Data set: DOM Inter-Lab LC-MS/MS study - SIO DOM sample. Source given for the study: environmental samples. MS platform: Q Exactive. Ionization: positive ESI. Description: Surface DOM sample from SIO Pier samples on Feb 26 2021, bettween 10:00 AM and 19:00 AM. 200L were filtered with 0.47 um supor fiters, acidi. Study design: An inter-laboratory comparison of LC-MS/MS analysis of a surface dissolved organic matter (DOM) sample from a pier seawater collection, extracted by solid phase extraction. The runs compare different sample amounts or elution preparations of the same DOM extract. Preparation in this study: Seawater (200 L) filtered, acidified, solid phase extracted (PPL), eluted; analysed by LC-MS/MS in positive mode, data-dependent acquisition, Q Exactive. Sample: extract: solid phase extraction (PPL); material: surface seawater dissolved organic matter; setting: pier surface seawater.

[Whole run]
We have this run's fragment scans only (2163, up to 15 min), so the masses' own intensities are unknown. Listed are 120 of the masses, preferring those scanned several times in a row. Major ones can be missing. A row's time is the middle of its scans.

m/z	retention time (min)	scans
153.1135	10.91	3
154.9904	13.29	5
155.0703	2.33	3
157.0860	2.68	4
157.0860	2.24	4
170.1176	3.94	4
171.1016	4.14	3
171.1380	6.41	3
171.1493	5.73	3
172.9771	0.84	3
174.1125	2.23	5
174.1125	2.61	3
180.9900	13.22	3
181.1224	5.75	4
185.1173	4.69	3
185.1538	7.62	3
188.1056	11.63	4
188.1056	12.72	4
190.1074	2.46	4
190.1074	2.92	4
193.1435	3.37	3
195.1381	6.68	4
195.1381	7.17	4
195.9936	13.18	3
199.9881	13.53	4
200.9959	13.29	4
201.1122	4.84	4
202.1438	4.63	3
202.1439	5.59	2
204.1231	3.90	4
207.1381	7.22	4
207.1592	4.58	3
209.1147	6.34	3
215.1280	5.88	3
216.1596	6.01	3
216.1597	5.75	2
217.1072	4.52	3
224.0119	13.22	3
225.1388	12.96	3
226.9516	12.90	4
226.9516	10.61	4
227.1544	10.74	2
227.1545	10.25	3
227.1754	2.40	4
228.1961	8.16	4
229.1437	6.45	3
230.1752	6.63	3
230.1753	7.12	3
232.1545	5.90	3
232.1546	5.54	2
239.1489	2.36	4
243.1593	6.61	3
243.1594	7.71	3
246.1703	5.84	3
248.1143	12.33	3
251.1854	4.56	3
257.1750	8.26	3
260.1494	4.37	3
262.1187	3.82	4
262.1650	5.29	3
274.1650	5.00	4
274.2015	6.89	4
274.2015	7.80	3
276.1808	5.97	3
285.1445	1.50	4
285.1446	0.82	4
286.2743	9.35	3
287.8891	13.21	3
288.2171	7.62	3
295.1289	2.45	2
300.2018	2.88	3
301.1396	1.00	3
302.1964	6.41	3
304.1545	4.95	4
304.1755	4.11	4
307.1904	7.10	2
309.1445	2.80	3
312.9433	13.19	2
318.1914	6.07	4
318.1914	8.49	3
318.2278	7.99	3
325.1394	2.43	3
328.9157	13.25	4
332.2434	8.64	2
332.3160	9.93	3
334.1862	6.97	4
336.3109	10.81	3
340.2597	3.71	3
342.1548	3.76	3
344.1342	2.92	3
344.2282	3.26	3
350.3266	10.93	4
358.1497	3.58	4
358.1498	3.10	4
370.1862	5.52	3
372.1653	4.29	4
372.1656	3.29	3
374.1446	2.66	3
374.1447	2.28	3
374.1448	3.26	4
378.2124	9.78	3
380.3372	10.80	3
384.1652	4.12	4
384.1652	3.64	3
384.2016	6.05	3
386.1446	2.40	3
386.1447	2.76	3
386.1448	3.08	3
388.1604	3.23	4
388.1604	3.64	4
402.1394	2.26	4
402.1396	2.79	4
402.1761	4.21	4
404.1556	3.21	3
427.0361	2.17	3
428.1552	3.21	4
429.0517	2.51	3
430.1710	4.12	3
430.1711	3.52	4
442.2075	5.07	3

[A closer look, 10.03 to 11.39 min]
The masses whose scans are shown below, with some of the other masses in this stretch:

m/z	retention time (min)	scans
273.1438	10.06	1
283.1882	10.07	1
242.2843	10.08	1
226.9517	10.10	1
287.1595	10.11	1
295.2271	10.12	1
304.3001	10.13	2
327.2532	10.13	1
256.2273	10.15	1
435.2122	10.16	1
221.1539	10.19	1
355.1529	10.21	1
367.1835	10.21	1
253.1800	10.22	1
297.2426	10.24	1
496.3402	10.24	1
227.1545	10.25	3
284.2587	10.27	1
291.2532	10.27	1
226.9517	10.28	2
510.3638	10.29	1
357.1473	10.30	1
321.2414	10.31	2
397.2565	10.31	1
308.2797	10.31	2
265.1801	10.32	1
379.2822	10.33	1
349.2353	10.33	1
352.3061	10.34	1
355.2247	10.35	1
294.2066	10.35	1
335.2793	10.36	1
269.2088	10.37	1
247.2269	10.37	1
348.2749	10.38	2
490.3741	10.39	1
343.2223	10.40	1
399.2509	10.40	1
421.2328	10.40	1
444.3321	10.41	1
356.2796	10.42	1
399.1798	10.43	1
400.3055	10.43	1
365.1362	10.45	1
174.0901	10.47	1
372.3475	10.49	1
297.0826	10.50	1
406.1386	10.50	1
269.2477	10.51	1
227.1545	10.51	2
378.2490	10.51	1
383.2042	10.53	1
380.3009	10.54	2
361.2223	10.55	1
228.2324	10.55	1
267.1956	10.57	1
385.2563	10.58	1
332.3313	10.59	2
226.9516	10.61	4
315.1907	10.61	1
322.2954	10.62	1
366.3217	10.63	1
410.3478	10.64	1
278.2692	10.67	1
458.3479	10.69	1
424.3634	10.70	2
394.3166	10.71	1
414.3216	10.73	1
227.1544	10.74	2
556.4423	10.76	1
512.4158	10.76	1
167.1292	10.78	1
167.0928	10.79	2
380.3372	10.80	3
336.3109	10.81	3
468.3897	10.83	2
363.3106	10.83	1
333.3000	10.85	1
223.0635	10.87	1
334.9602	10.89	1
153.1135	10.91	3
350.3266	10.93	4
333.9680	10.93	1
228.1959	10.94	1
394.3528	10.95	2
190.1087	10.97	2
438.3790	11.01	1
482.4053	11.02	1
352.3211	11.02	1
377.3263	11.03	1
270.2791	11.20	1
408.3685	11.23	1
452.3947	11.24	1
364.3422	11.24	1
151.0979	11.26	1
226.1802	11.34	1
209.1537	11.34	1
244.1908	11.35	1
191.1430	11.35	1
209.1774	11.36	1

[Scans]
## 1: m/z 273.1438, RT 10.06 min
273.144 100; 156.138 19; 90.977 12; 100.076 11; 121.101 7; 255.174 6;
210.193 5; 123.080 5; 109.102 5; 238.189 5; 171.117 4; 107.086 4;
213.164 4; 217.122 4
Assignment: Low-mass fragments fit 171.117 C13H15+, 156.138 C9H18NO+, 123.080 C8H11O+, 121.101 C9H13+, 107.086 C8H11+, 100.076 C5H10NO+. No formula scored well. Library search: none.

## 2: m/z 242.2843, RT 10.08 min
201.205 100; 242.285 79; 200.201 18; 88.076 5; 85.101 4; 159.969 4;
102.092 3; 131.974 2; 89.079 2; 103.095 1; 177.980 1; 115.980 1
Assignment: Ion formula C16H36N+; adduct and structure open. Much of the strong signal is not assigned to this ion.

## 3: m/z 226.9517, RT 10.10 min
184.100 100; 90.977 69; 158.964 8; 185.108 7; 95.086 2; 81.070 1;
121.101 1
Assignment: Reads as salt cluster ion. Estimated probability 0.95.

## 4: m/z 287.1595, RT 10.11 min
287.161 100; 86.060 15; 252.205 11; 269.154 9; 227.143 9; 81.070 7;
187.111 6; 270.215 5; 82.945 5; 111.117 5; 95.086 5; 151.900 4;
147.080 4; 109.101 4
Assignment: Low-mass fragments fit 111.117 C8H15+, 109.101 C8H13+, 95.086 C7H11+, 86.060 C4H8NO+, 81.070 C6H9+. No formula scored well. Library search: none.

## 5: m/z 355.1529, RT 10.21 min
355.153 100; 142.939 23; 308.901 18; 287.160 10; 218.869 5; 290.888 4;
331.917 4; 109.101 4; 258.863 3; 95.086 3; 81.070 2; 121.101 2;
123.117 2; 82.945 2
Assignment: Low-mass fragments fit 123.117 C9H15+, 121.101 C9H13+, 109.101 C8H13+, 95.086 C7H11+, 81.070 C6H9+. No formula scored well. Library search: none.

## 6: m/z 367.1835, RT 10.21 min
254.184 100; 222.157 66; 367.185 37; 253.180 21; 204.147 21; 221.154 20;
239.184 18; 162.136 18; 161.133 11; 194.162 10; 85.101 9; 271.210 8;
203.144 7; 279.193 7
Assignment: Low-mass fragments fit 161.133 C12H17+, 85.101 C6H13+. No formula scored well. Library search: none.

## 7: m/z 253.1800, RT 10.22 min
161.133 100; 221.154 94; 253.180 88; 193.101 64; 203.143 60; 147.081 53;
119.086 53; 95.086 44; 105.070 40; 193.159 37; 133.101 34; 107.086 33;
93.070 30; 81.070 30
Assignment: C15H25O3+; most likely C15H24O3 as [M+H]+. No structure assigned. Estimated probability 0.75.
Peak assignments:
253.180 C15H25O3+ (precursor)
221.154 C14H21O2+
203.143 C14H19O+
193.159 C13H21O+
161.133 C12H17+
133.101 C10H13+
119.086 C9H11+
107.086 C8H11+
105.070 C8H9+
95.086 C7H11+
93.070 C7H9+
81.070 C6H9+

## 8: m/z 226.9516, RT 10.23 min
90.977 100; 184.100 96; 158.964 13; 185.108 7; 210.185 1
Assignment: Reads as salt cluster ion. Estimated probability 0.95.

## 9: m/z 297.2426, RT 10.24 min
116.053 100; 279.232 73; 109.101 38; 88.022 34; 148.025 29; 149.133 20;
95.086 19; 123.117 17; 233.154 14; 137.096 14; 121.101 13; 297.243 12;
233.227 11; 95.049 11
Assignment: C18H33O3+; most likely C18H32O3 as [M+H]+. No structure assigned. Estimated probability 0.72.
Peak assignments:
297.243 C18H33O3+ (precursor)
279.232 C18H31O2+
233.227 C17H29+
149.133 C11H17+
137.096 C9H13O+
123.117 C9H15+
121.101 C9H13+
109.101 C8H13+
95.086 C7H11+
95.049 C6H7O+

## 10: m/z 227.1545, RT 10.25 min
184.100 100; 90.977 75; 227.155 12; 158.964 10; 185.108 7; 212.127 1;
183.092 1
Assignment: Likely N-Isopropyl-N-phenyl-p-phenylenediamine, CC(C)Nc1ccc(Nc2ccccc2)cc1 (C15H18N2, [M+H]+). Estimated probability 0.72. Class: Organonitrogen compounds.
Peak assignments:
227.155 C15H19N2+ (precursor)
185.108 C12H13N2+
184.100 C12H12N2+•
Chance of each structure for C15H18N2 [M+H]+:
N-Isopropyl-N-phenyl-p-phenylenediamine, CC(C)Nc1ccc(Nc2ccccc2)cc1, p=0.72
other, p=0.28

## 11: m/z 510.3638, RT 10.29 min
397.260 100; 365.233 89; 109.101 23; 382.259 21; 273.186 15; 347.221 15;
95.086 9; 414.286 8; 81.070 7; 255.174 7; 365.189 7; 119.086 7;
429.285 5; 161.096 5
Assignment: Low-mass fragments fit 119.086 C9H11+, 109.101 C8H13+, 95.086 C7H11+, 81.070 C6H9+. Tentative formulas, best first: C25H52NO9+, score 0.13. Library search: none.

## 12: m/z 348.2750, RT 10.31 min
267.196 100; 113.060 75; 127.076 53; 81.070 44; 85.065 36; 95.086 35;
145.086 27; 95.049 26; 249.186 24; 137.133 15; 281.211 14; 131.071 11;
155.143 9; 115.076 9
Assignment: C18H38NO5+; most likely C18H34O5 as [M+NH4]+. No structure assigned. Estimated probability 0.94.
Peak assignments:
281.211 C17H29O3+
267.196 C16H27O3+
249.186 C16H25O2+
155.143 C10H19O+
145.086 C7H13O3+
137.133 C10H17+
131.071 C6H11O3+
127.076 C7H11O2+
115.076 C6H11O2+
113.060 C6H9O2+
95.086 C7H11+
95.049 C6H7O+
85.065 C5H9O+
81.070 C6H9+

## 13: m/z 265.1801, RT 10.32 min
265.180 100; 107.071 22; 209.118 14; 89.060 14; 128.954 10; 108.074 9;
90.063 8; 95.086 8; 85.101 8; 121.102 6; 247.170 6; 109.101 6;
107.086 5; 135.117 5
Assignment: Ion formula C16H25O3+; adduct and structure open. Estimated probability 0.97.
Peak assignments:
265.180 C16H25O3+ (precursor)
247.170 C16H23O2+
209.118 C12H17O3+
135.117 C10H15+
121.102 C9H13+
109.101 C8H13+
107.086 C8H11+
107.071 C4H11O3+
95.086 C7H11+
85.101 C6H13+

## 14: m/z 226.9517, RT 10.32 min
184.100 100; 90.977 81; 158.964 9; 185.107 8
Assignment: Reads as salt cluster ion. Estimated probability 0.95.

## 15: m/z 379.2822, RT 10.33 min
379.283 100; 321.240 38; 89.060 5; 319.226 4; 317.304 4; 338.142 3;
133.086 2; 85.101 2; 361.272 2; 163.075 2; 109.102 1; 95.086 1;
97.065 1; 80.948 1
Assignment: C21H40NaO4+; most likely C21H40O4 as [M+Na]+. No structure assigned. Estimated probability 0.98. Class: Fatty Acyls.
Peak assignments:
379.283 C21H40NaO4+ (precursor)
361.272 C21H38NaO3+
321.240 C18H34NaO3+
319.226 C18H32NaO3+
85.101 C6H13+
Chance of each structure for C21H40O4 [M+Na]+:
1-hydroxypropyl (Z,12R)-12-hydroxyoctadec-9-enoate, CCCCCCC(O)CC=CCCCCCCCC(=O)OC(O)CC, p=0.26
8-(2,2-dimethyl-5-octyl-1,3-dioxolan-4-yl)octanoic acid, CCCCCCCCC1OC(C)(C)OC1CCCCCCCC(=O)O, p=0.12
3-hydroxypropyl 8-(3-octyloxiran-2-yl)octanoate, CCCCCCCCC1OC1CCCCCCCC(=O)OCCCO, p=0.06
1-methoxyethyl (Z,12R)-12-hydroxyoctadec-9-enoate, CCCCCCC(O)CC=CCCCCCCCC(=O)OC(C)OC, p=0.04
other, p=0.52

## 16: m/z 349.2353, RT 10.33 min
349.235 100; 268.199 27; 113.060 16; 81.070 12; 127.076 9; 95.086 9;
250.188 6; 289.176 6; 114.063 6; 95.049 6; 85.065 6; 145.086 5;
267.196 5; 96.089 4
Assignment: Ion formula C19H34NaO4+; adduct and structure open. This ion alone may not settle the call.

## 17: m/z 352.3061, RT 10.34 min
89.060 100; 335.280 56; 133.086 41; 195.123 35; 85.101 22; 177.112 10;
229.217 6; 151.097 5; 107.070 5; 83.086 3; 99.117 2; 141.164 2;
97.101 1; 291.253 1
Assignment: C18H42NO5+; most likely C18H38O5 as [M+NH4]+. No structure assigned. Estimated probability 0.99.
Peak assignments:
335.280 C18H39O5+
195.123 C8H19O5+
151.097 C6H15O4+
107.070 C4H11O3+
85.101 C6H13+
Chance of each structure for C18H38O5 [M+NH4]+:
2-[2-[2-(2-decoxyethoxy)ethoxy]ethoxy]ethanol, CCCCCCCCCCOCCOCCOCCOCCO, p=0.37
2-[2-[2-[2-(8-methylnonoxy)ethoxy]ethoxy]ethoxy]ethanol, CC(C)CCCCCCCOCCOCCOCCOCCO, p=0.05
other, p=0.58

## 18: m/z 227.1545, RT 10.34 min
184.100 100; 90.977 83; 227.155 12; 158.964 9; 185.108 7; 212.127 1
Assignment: Likely N-Isopropyl-N-phenyl-p-phenylenediamine, CC(C)Nc1ccc(Nc2ccccc2)cc1 (C15H18N2, [M+H]+). Estimated probability 0.72.
Peak assignments:
227.155 C15H19N2+ (precursor)
185.108 C12H13N2+
184.100 C12H12N2+•
Chance of each structure for C15H18N2 [M+H]+:
N-Isopropyl-N-phenyl-p-phenylenediamine, CC(C)Nc1ccc(Nc2ccccc2)cc1, p=0.72
other, p=0.28

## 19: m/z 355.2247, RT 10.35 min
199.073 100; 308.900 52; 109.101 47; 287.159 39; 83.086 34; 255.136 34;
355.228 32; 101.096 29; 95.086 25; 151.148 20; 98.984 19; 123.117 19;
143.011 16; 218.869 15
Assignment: C16H36O6P+; most likely C16H35O6P as [M+H]+. No structure assigned. Estimated probability 0.87.
Peak assignments:
355.228 C16H36O6P+ (precursor)
255.136 C10H24O5P+
199.073 C6H16O5P+
151.148 C11H19+
143.011 C2H8O5P+
123.117 C9H15+
109.101 C8H13+
101.096 C6H13O+
98.984 H4O4P+
95.086 C7H11+
83.086 C6H11+
Chance of each structure for C16H35O6P [M+H]+:
CCCCOCCOP(=O)(OCCCC)OCCOCCCC (in silico), p=0.21
other, p=0.79

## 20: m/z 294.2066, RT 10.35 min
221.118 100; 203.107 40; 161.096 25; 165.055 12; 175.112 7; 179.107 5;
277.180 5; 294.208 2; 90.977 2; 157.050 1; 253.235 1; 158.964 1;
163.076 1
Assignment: Ion formula C17H28NO3+; adduct and structure open. Estimated probability 1.00. Class: Benzene and substituted derivatives.
Peak assignments:
294.208 C17H28NO3+ (precursor)
277.180 C17H25O3+
221.118 C13H17O3+
179.107 C11H15O2+
175.112 C12H15O+
165.055 C9H9O3+
161.096 C11H13O+

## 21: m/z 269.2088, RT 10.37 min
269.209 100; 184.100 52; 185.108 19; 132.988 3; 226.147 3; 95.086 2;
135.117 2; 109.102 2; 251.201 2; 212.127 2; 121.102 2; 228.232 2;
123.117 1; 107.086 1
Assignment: Ion formula C14H30NaO3+; adduct and structure open. This ion alone may not settle the call.

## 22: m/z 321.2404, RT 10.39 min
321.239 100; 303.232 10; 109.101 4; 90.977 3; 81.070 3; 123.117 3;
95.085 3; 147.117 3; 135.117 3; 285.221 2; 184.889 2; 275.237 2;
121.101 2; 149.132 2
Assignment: Ion formula probably C18H34NaO3+. The call may need more than this one scan.

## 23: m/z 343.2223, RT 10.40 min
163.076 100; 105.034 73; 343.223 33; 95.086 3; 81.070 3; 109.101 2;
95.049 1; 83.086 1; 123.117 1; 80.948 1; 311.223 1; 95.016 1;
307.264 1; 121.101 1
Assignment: Tentative formulas, best first: C17H31N2O5+, score 0.47. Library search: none.

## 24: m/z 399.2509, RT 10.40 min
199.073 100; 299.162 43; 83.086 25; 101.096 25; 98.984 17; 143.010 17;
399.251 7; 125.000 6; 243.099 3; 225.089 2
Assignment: [M+H]+, C18H39O7P, CCCCOCCOP(=O)(OCCOCCCC)OCCOCCCC, Tri(butoxyethyl)phosphate [level 2].
Peak assignments:
399.251 C18H40O7P+ (precursor)
299.162 C12H28O6P+
243.099 C8H20O6P+
225.089 C8H18O5P+
199.073 C6H16O5P+
143.010 C2H8O5P+
125.000 C2H6O4P+
101.096 C6H13O+
98.984 H4O4P+
83.086 C6H11+

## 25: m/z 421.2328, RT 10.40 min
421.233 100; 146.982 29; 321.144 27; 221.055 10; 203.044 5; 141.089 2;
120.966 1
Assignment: Comes out with scan 24, and the two masses fit one molecule, C18H39O7P, as [M+H]+ there and [M+Na]+ here. That would make the ion C18H39NaO7P+.
Peak assignments:
421.233 C18H39NaO7P+ (precursor)
321.144 C12H27NaO6P+
221.055 C6H15NaO5P+
203.044 C6H13NaO4P+
146.982 C2H5NaO4P+
141.089 C6H14NaO2+
Chance of each structure for C18H39O7P [M+Na]+:
Tri(butoxyethyl)phosphate, CCCCOCCOP(=O)(OCCOCCCC)OCCOCCCC, p=0.17
other, p=0.83

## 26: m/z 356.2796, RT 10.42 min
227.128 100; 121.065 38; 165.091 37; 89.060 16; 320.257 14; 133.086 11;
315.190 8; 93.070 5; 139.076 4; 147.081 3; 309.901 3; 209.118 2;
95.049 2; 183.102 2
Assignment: Tentatively CC(C)(C)CC(C)(C)c1ccc(OCCOCCOCCO)cc1 (C20H34O4, [M+NH4]+). Estimated probability 0.63.
Peak assignments:
227.128 C12H19O4+
165.091 C10H13O2+
121.065 C8H9O+
93.070 C7H9+
Chance of each structure for C20H34O4 [M+NH4]+:
CC(C)(C)CC(C)(C)c1ccc(OCCOCCOCCO)cc1, p=0.63
CCCCCC(C)(C)c1ccc(OCCOCCOCCO)cc1, p=0.06
other, p=0.31

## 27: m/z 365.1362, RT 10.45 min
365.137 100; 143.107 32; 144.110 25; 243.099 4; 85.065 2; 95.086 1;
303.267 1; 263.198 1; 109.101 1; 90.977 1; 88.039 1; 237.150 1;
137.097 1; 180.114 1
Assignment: Tentatively Di(propylene glycol) dibenzoate, CC(COCC(C)OC(=O)c1ccccc1)OC(=O)c1ccccc1 (C20H22O5, [M+Na]+). This ion alone may not settle the call. Estimated probability 0.57.
Peak assignments:
365.137 C20H22NaO5+ (precursor)
243.099 C13H16NaO3+
143.107 C8H15O2+
85.065 C5H9O+

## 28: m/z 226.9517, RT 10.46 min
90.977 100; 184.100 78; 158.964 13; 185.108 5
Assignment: Reads as salt cluster ion. Estimated probability 0.95.

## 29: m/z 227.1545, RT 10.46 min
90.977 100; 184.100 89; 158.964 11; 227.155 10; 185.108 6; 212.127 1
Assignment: Likely N-Isopropyl-N-phenyl-p-phenylenediamine, CC(C)Nc1ccc(Nc2ccccc2)cc1 (C15H18N2, [M+H]+). Much of the strong signal is not assigned to this ion.

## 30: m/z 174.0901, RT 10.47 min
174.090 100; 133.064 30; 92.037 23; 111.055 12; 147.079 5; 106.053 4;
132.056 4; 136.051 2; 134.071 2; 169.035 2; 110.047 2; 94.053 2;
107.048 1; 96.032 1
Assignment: Neutral losses: HCN to 147.079. Low-mass fragments fit 134.071 C7H8N3+, 132.056 C7H6N3+. No formula scored well. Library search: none.

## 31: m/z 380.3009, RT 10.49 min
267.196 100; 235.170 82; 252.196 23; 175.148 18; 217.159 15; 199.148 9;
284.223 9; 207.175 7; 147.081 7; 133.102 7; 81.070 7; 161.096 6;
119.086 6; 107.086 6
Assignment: C19H42NO6+; most likely C19H38O6 as [M+NH4]+. No structure assigned. Much of the strong signal is not assigned to this ion.

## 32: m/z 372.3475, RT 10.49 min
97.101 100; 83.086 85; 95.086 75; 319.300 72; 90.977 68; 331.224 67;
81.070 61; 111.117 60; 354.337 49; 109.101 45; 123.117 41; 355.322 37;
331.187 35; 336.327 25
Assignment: Ion formula C22H46NO3+; adduct and structure open. Estimated probability 1.00.
Peak assignments:
355.322 C22H43O3+
354.337 C22H44NO2+
336.327 C22H42NO+
319.300 C22H39O+
123.117 C9H15+
111.117 C8H15+
109.101 C8H13+
97.101 C7H13+
95.086 C7H11+
83.086 C6H11+
81.070 C6H9+

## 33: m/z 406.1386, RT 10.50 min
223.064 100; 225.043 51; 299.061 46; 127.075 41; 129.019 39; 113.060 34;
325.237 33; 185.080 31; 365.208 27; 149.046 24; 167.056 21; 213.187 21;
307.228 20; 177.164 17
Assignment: Low-mass fragments fit 149.046 C6H5N4O+, 129.019 C5H5O4+, 127.075 C7H11O2+, 113.060 C6H9O2+. No formula scored well. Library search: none.

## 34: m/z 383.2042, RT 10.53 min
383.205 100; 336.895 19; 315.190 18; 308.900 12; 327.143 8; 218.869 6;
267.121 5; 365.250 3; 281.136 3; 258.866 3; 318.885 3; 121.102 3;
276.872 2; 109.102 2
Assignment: Ion formula C18H32NaO7+; adduct and structure open. This ion alone may not settle the call.

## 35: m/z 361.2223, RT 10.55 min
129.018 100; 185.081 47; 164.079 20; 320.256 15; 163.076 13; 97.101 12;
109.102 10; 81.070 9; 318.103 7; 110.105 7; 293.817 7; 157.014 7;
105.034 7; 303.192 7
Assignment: [M+H]+ of C18H32O7: Tributyl citrate, CCCCOC(=O)CC(O)(CC(=O)OCCCC)C(=O)OCCCC, or an isomer much like it. Estimated probability 0.95.
Peak assignments:
185.081 C9H13O4+
163.076 C10H11O2+
157.014 C6H5O5+
129.018 C5H5O4+
109.102 C8H13+
105.034 C7H5O+
97.101 C7H13+
81.070 C6H9+
Chance of each structure for C18H32O7 [M+H]+:
Tributyl citrate, CCCCOC(=O)CC(O)(CC(=O)OCCCC)C(=O)OCCCC, p=0.38
dibutyl 2-(1-butylperoxyethenyl)-2-hydroxybutanedioate, C=C(OOCCCC)C(O)(CC(=O)OCCCC)C(=O)OCCCC, p=0.10
tris(2-methylpropyl) 2-hydroxypropane-1,2,3-tricarboxylate, CC(C)COC(=O)CC(O)(CC(=O)OCC(C)C)C(=O)OCC(C)C, p=0.07
other, p=0.45

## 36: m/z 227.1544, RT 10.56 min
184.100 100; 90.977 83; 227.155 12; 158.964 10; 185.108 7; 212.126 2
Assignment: Likely N-Isopropyl-N-phenyl-p-phenylenediamine, CC(C)Nc1ccc(Nc2ccccc2)cc1 (C15H18N2, [M+H]+). Estimated probability 0.72.
Peak assignments:
227.155 C15H19N2+ (precursor)
185.108 C12H13N2+
184.100 C12H12N2+•
Chance of each structure for C15H18N2 [M+H]+:
N-Isopropyl-N-phenyl-p-phenylenediamine, CC(C)Nc1ccc(Nc2ccccc2)cc1, p=0.72
other, p=0.28

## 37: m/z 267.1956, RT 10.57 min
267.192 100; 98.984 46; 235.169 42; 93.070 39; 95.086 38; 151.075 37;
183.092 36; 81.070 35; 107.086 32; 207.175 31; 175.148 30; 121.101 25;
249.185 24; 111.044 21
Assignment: Neutral losses: H2O to 249.185, CH4O to 235.169, C2H4O2 to 207.175. Low-mass fragments fit 151.075 C9H11O2+, 121.101 C9H13+, 111.044 C6H7O2+, 107.086 C8H11+, 95.086 C7H11+, 93.070 C7H9+, 81.070 C6H9+. No formula scored well. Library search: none.

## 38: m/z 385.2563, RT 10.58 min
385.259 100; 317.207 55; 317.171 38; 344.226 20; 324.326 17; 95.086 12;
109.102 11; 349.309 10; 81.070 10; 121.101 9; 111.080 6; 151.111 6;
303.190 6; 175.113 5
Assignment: Comes out with scan 31, and together they fit one molecule, C19H38O6, as [M+NH4]+ there and [M+Na]+ here. Going by this scan only: Low-mass fragments fit 121.101 C9H13+, 111.080 C7H11O+, 109.102 C8H13+, 95.086 C7H11+, 81.070 C6H9+. No formula scored well. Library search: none.

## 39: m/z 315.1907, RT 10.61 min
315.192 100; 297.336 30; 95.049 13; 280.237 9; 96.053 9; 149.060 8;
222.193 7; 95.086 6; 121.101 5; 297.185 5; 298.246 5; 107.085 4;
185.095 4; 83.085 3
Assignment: Low-mass fragments fit 121.101 C9H13+, 107.085 C8H11+, 95.086 C7H11+, 95.049 C6H7O+, 83.085 C6H11+. No formula scored well. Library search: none.

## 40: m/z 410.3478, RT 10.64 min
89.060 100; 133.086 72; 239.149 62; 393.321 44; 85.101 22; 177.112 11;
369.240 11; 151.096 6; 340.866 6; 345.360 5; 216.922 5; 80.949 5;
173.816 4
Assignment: [M+NH4]+ of C21H44O6; a weak lead is 2-[2-[2-[2-(2-undecoxyethoxy)ethoxy]ethoxy]ethoxy]ethanol, CCCCCCCCCCCOCCOCCOCCOCCOCCO or something close to it. Estimated probability 0.65. Class: Organooxygen compounds.
Peak assignments:
393.321 C21H45O6+
239.149 C10H23O6+
151.096 C6H15O4+
85.101 C6H13+

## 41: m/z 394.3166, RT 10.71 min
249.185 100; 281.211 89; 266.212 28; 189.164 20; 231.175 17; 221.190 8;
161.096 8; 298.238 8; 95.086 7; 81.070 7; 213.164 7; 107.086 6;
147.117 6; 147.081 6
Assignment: Ion formula probably C20H44NO6+. The call may need more than this one scan. Much of the strong signal is not assigned to this ion.

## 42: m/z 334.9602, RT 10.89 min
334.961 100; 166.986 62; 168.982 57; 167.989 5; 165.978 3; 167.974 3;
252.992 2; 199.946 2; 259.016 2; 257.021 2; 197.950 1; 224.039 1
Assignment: Reads as inorganic or metal-containing ion. Estimated probability 0.80.

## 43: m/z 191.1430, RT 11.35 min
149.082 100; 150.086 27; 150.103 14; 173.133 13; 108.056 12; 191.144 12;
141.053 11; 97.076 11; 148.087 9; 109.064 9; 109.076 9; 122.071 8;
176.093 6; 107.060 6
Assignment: Ion formula C13H19O+; adduct and structure open. This ion alone may not settle the call. Much of the strong signal is not assigned to this ion.

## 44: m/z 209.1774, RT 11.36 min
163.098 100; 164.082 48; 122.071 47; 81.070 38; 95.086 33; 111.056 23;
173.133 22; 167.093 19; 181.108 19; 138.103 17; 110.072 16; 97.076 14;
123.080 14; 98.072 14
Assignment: Low-mass fragments fit 122.071 C6H8N3+, 97.076 C5H9N2+. No formula scored well. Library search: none.

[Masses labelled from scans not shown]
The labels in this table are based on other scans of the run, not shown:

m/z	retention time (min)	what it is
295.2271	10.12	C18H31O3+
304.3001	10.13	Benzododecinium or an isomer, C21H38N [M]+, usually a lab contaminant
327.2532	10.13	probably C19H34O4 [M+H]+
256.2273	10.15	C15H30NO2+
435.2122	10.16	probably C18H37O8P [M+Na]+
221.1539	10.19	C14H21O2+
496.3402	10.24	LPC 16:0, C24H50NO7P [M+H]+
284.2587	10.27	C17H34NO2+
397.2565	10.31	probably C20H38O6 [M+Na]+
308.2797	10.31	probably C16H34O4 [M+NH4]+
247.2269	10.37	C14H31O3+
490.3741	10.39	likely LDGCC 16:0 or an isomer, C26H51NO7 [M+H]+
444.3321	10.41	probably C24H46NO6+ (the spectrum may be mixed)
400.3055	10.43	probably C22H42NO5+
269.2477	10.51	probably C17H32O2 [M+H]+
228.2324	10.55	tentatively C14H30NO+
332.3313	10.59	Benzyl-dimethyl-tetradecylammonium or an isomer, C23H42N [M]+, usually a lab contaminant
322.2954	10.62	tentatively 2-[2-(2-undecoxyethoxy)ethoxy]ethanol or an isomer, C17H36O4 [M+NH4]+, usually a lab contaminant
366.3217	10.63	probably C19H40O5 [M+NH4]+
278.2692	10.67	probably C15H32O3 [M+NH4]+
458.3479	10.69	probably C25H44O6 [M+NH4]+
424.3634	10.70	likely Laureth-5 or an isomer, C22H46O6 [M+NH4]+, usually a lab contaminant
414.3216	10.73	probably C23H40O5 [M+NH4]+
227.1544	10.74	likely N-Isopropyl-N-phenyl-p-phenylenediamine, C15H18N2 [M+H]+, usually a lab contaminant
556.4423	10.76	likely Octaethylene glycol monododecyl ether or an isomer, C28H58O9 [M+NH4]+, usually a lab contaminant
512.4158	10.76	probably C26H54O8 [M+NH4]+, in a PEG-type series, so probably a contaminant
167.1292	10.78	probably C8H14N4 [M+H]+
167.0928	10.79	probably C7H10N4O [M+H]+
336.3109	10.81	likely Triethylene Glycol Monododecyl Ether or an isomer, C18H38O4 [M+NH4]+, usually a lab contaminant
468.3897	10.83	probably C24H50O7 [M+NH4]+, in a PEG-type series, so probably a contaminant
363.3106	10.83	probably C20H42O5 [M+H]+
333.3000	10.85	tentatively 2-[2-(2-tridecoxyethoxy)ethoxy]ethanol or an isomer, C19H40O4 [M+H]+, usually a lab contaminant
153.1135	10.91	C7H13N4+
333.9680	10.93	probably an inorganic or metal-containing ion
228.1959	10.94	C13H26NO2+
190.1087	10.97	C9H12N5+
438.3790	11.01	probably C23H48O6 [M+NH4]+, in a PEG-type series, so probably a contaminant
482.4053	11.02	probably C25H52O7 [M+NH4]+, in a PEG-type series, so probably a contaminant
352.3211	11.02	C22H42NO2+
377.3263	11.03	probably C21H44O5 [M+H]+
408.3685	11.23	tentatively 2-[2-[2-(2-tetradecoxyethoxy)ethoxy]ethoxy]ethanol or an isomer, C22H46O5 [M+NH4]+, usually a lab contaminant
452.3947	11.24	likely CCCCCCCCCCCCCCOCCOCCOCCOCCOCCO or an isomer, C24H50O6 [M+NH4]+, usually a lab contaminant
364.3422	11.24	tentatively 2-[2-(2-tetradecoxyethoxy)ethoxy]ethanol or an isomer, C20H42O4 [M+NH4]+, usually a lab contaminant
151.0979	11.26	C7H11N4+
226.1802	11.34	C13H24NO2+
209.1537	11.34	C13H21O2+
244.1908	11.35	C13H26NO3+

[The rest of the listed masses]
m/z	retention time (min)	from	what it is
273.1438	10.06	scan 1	unassigned
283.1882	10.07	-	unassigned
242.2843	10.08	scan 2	probably C16H36N+ (the spectrum may be mixed)
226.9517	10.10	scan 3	probably a salt cluster ion
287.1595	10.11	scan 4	unassigned
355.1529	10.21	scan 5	unassigned
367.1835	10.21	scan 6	unassigned
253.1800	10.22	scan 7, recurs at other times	probably C15H24O3 [M+H]+ (perhaps background, or a peak's tail)
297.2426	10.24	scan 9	probably C18H32O3 [M+H]+
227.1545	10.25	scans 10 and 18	likely N-Isopropyl-N-phenyl-p-phenylenediamine, C15H18N2 [M+H]+, usually a lab contaminant
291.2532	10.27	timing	probably [M+H]+ of the molecule that gives 308.2797 (C16H34O4)
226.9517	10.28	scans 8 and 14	probably a salt cluster ion
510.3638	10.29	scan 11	unassigned
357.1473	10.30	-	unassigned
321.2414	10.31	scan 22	tentatively C18H34NaO3+
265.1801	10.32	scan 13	C16H25O3+
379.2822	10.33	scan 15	probably C21H40O4 [M+Na]+
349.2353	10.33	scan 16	probably C19H34NaO4+
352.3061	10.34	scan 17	probably C18H38O5 [M+NH4]+
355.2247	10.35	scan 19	probably C16H35O6P [M+H]+
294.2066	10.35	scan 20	C17H28NO3+
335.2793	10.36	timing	probably [M+H]+ of the molecule that gives 352.3061 (C18H38O5)
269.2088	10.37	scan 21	probably C14H30NaO3+
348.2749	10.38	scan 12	probably C18H34O5 [M+NH4]+
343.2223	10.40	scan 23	unassigned
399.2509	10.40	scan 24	putatively Tri(butoxyethyl)phosphate, C18H39O7P [M+H]+, usually a lab contaminant
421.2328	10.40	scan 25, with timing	probably [M+Na]+ of the molecule that gives 399.2509 (putatively Tri(butoxyethyl)phosphate), usually a lab contaminant
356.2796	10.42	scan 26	tentatively CC(C)(C)CC(C)(C)c1ccc(OCCOCCOCCO)cc1, C20H34O4 [M+NH4]+, usually a lab contaminant
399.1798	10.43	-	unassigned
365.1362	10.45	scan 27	tentatively Di(propylene glycol) dibenzoate, C20H22O5 [M+Na]+, usually a lab contaminant
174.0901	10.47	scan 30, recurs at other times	unassigned (perhaps background, or a peak's tail)
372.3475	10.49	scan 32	C22H46NO3+
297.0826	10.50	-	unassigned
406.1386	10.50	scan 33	unassigned
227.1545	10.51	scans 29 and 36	likely N-Isopropyl-N-phenyl-p-phenylenediamine, C15H18N2 [M+H]+ (the spectrum may be mixed), usually a lab contaminant
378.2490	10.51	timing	probably [M+NH4]+ of the molecule that gives 361.2223 (Tributyl citrate or an isomer), usually a lab contaminant
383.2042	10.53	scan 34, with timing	probably [M+Na]+ of the molecule that gives 361.2223 (Tributyl citrate or an isomer), usually a lab contaminant
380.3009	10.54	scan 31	probably C19H38O6 [M+NH4]+ (the spectrum may be mixed)
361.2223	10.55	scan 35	Tributyl citrate or an isomer, C18H32O7 [M+H]+, usually a lab contaminant
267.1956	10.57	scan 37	unassigned
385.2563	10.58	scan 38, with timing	probably [M+Na]+ of the molecule that gives 380.3009 (C19H38O6)
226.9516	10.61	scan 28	probably a salt cluster ion
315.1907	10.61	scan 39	unassigned
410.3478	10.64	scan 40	tentatively 2-[2-[2-[2-(2-undecoxyethoxy)ethoxy]ethoxy]ethoxy]ethanol or an isomer, C21H44O6 [M+NH4]+, usually a lab contaminant
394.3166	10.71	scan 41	tentatively C20H44NO6+ (the spectrum may be mixed)
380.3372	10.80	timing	probably [M+NH4]+ of the molecule that gives 363.3106 (C20H42O5)
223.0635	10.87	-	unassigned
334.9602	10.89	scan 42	probably an inorganic or metal-containing ion
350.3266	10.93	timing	probably [M+NH4]+ of the molecule that gives 333.3000 (tentatively 2-[2-(2-tridecoxyethoxy)ethoxy]ethanol or an isomer), usually a lab contaminant
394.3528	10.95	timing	probably [M+NH4]+ of the molecule that gives 377.3263 (C21H44O5)
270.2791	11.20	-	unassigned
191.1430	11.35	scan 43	probably C13H19O+ (the spectrum may be mixed)
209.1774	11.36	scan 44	unassigned

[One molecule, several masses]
- At 10.31 min, 2 masses probably come from one molecule, C16H34O4: 308.2797 [M+NH4]+ and 291.2532 [M+H]+.
- At 10.34 min, 2 masses probably come from one molecule, C18H38O5: 352.3061 [M+NH4]+ and 335.2793 [M+H]+.
- At 10.40 min, 2 masses probably come from one molecule, putatively Tri(butoxyethyl)phosphate (C18H39O7P), usually a lab contaminant: 399.2509 [M+H]+ and 421.2328 [M+Na]+.
- At 10.54 min, 2 masses probably come from one molecule, C19H38O6: 380.3009 [M+NH4]+ and 385.2563 [M+Na]+.
- At 10.55 min, 3 masses probably come from one molecule, Tributyl citrate or an isomer (C18H32O7), usually a lab contaminant: 361.2223 [M+H]+, 383.2042 [M+Na]+ and 378.2490 [M+NH4]+.
- At 10.83 min, 2 masses probably come from one molecule, C20H42O5: 363.3106 [M+H]+ and 380.3372 [M+NH4]+.
- At 10.85 min, 2 masses probably come from one molecule, tentatively 2-[2-(2-tridecoxyethoxy)ethoxy]ethanol or an isomer (C19H40O4), usually a lab contaminant: 333.3000 [M+H]+ and 350.3266 [M+NH4]+.
- At 11.03 min, 2 masses probably come from one molecule, C21H44O5: 377.3263 [M+H]+ and 394.3528 [M+NH4]+.